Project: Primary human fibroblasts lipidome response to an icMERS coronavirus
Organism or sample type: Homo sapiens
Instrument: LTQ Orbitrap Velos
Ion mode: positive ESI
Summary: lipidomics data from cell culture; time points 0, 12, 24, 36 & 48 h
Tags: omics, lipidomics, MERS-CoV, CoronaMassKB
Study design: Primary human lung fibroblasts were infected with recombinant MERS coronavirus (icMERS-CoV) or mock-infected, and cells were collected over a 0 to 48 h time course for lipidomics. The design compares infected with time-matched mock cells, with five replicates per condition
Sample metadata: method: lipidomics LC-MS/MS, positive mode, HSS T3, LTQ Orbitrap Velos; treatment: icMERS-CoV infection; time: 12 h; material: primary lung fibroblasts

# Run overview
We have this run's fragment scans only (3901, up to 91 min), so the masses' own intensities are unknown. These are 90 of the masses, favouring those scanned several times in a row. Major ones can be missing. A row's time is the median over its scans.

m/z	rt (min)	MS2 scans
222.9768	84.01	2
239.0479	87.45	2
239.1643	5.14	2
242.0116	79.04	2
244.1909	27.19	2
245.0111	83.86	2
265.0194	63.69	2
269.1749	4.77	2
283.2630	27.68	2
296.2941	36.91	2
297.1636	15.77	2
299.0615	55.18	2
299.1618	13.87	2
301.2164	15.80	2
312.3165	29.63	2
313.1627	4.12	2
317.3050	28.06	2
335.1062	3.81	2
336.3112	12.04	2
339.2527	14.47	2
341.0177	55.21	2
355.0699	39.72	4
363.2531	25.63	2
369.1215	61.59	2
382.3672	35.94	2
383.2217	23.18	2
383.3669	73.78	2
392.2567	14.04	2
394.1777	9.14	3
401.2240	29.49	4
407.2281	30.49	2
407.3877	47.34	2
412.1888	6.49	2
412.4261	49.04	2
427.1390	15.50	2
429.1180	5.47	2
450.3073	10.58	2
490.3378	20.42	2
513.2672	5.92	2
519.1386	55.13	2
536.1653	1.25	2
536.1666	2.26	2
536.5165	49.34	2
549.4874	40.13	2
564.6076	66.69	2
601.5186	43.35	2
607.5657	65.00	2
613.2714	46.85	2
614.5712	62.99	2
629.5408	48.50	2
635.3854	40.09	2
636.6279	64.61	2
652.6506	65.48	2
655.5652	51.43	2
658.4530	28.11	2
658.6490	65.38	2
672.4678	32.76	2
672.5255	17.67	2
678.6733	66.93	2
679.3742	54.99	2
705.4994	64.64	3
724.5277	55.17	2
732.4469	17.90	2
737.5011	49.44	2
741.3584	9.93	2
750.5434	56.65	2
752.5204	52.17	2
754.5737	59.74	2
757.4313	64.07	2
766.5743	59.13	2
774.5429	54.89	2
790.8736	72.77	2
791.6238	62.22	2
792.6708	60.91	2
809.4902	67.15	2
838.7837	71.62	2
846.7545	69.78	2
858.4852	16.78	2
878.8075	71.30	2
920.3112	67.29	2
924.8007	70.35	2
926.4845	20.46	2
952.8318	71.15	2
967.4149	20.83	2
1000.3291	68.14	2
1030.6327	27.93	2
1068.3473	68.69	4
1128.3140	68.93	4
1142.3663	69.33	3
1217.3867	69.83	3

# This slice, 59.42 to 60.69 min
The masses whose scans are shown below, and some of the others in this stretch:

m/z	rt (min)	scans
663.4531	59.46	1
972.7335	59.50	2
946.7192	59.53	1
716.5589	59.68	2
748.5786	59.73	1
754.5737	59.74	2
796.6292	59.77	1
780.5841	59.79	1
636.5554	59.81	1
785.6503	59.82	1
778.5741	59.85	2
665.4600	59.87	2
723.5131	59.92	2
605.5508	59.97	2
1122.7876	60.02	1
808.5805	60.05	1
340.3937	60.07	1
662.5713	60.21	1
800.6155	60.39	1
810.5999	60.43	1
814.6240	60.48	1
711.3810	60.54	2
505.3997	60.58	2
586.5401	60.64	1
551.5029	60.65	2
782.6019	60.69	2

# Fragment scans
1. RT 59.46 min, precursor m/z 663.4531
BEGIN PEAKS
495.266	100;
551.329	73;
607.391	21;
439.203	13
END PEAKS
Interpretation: Likely Tris(2,4-di-tert-butylphenyl)phosphate, CC(C)(C)c1ccc(OP(=O)(Oc2ccc(C(C)(C)C)cc2C(C)(C)C)Oc2ccc(C(C)(C)C)cc2C(C)(C)C)c(C(C)(C)C)c1 (C42H63O4P, [M+H]+). Class: Organic phosphoric acids and derivatives.
Peaks:
607.391 C38H56O4P+ (C4H8 lost)
551.329 C34H48O4P+
495.266 C30H40O4P+
439.203 C26H32O4P+
Chance of each structure for C42H63O4P [M+H]+:
Tris(2,4-di-tert-butylphenyl)phosphate, CC(C)(C)c1ccc(OP(=O)(Oc2ccc(C(C)(C)C)cc2C(C)(C)C)Oc2ccc(C(C)(C)C)cc2C(C)(C)C)c(C(C)(C)C)c1, p=80%
tris(3,5-ditert-butylphenyl) phosphate, CC(C)(C)c1cc(OP(=O)(Oc2cc(C(C)(C)C)cc(C(C)(C)C)c2)Oc2cc(C(C)(C)C)cc(C(C)(C)C)c2)cc(C(C)(C)C)c1, p=4%
something else, p=16%

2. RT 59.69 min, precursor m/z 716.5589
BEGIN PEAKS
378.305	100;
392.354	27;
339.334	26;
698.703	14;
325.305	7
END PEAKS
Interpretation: Composition C40H79NO7P+; not identified further. Class: Glycerophospholipids. A better scan would help confirm this.

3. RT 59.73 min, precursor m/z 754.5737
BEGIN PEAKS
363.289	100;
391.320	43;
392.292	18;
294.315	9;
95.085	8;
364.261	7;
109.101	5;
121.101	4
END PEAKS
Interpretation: Composition C43H81NO7P+; not identified further.
Peaks:
392.292 C20H43NO4P+
391.320 C25H43O3+
364.261 C18H39NO4P+
363.289 C23H39O3+
294.315 C20H40N+
121.101 C9H13+
109.101 C8H13+
95.085 C7H11+

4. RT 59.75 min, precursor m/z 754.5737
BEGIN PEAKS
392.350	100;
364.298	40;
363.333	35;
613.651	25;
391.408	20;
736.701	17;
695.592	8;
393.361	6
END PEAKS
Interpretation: Ion formula probably C43H81NO7P+.

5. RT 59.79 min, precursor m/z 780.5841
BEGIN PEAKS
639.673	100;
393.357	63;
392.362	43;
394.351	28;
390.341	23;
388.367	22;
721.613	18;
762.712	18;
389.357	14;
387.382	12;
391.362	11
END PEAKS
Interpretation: Ion formula probably C45H81NO7P+. The selected precursor is its M+2 isotope peak.

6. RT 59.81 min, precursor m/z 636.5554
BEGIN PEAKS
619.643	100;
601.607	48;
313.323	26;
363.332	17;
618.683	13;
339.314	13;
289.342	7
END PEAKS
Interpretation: Ion formula probably C39H74NO5+. A better scan would help confirm this. Some main peaks are unassigned, so the spectrum may be mixed.

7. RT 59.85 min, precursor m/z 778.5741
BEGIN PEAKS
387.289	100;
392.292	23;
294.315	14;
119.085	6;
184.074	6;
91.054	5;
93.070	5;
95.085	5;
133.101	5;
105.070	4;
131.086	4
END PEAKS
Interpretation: Composition C45H81NO7P+; not identified further. Class: Glycerophospholipids.
Peaks:
392.292 C20H43NO4P+
387.289 C25H39O3+
294.315 C20H40N+
184.074 C5H15NO4P+
133.101 C10H13+
131.086 C10H11+
119.085 C9H11+
105.070 C8H9+
95.085 C7H11+
93.070 C7H9+
91.054 C7H7+

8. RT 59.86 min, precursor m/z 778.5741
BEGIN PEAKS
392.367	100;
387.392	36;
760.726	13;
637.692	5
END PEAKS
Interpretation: Composition C45H81NO7P+; not identified further. A better scan would help confirm this.

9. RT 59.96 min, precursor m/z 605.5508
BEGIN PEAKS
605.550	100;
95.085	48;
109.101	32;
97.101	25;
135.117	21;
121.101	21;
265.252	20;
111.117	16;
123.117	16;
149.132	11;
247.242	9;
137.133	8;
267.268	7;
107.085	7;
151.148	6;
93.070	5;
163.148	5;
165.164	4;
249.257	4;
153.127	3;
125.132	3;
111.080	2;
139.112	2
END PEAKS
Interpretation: Composition C39H73O4+; not identified further. Class: Glycerolipids.
Peaks:
605.550 C39H73O4+ (precursor)
267.268 C18H35O+
265.252 C18H33O+
249.257 C18H33+
247.242 C18H31+
165.164 C12H21+
163.148 C12H19+
153.127 C10H17O+
151.148 C11H19+
149.132 C11H17+
139.112 C9H15O+
137.133 C10H17+
135.117 C10H15+
125.132 C9H17+
123.117 C9H15+
121.101 C9H13+
111.117 C8H15+
111.080 C7H11O+
109.101 C8H13+
107.085 C8H11+
97.101 C7H13+
95.085 C7H11+
93.070 C7H9+

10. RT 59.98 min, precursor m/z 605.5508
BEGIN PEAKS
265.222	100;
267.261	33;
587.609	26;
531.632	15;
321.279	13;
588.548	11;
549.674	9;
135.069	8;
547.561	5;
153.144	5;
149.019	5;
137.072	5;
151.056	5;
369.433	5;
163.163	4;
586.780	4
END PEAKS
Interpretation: Composition C39H73O4+; not identified further. A better scan would help confirm this. Some main peaks are unassigned, so the spectrum may be mixed.

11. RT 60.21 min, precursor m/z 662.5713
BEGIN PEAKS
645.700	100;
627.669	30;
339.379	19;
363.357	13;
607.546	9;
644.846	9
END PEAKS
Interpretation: Composition C41H76NO5+; not identified further. A better scan would help confirm this. Some main peaks are unassigned, so the spectrum may be mixed.

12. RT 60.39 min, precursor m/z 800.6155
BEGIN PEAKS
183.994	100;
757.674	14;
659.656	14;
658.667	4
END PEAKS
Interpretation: Ion formula probably C45H87NO8P+. A better scan would help confirm this.

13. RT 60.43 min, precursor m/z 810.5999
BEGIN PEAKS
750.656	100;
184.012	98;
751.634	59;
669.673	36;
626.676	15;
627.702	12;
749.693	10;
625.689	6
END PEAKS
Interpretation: Ion formula probably C46H85NO8P+. A better scan would help confirm this. Some main peaks are unassigned, so the spectrum may be mixed.

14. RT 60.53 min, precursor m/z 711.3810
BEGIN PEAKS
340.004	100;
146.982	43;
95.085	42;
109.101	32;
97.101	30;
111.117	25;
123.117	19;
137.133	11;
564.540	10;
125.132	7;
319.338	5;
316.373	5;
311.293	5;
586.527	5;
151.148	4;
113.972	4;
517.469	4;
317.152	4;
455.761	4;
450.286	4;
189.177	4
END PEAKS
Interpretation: By mass alone: 137.133 C10H17+, 125.132 C9H17+, 123.117 C9H15+, 111.117 C8H15+, 109.101 C8H13+, 97.101 C7H13+, 95.085 C7H11+. Formula: undetermined. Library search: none.

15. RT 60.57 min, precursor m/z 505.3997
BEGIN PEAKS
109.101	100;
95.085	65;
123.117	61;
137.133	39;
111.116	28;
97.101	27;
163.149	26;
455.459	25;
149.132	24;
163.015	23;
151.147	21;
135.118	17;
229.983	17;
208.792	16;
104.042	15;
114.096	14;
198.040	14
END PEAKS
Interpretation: By mass alone: 149.132 C11H17+, 137.133 C10H17+, 123.117 C9H15+, 109.101 C8H13+, 97.101 C7H13+, 95.085 C7H11+. Formula: undetermined. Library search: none.

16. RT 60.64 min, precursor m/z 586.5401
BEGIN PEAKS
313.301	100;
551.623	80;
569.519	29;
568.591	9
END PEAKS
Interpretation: Ion formula probably C35H72NO5+. Some main peaks are unassigned, so the spectrum may be mixed.

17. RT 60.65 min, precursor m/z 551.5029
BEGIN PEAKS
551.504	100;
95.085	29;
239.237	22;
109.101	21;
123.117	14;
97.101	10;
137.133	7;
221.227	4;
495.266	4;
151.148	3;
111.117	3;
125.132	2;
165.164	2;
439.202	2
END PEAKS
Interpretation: Composition C35H67O4+; not identified further. Class: Glycerolipids.
Peaks:
551.504 C35H67O4+ (precursor)
239.237 C16H31O+
221.227 C16H29+
165.164 C12H21+
151.148 C11H19+
137.133 C10H17+
125.132 C9H17+
123.117 C9H15+
111.117 C8H15+
109.101 C8H13+
97.101 C7H13+
95.085 C7H11+

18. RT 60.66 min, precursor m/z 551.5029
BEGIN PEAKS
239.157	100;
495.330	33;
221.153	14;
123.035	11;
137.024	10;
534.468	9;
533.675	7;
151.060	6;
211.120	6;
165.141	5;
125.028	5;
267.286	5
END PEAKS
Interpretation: Composition C35H67O4+; not identified further. A better scan would help confirm this. Some main peaks are unassigned, so the spectrum may be mixed.

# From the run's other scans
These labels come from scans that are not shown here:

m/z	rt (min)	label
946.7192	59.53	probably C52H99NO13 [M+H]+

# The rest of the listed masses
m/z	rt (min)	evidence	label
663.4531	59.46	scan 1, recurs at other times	likely Tris(2,4-di-tert-butylphenyl)phosphate, C42H63O4P [M+H]+, usually a lab contaminant (perhaps background, or a peak's tail)
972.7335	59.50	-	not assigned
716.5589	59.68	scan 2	probably C40H79NO7P+
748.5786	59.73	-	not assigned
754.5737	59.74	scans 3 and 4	C43H81NO7P+
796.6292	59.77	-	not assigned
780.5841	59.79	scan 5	perhaps an isotope peak of C45H81NO7P+
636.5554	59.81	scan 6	tentatively C39H74NO5+ (the spectrum may be mixed)
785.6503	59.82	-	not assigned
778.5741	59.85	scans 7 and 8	C45H81NO7P+
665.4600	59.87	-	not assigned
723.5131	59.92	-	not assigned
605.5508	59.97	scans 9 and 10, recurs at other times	C39H73O4+ (perhaps background, or a peak's tail)
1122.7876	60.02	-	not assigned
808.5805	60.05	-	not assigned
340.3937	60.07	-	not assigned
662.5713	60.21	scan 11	probably C41H76NO5+ (the spectrum may be mixed)
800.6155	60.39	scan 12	tentatively C45H87NO8P+
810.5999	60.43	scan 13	tentatively C46H85NO8P+ (the spectrum may be mixed)
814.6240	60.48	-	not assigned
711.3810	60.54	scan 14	not assigned
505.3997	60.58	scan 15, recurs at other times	not assigned (perhaps background, or a peak's tail)
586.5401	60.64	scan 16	tentatively C35H72NO5+ (the spectrum may be mixed)
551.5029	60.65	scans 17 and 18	C35H67O4+
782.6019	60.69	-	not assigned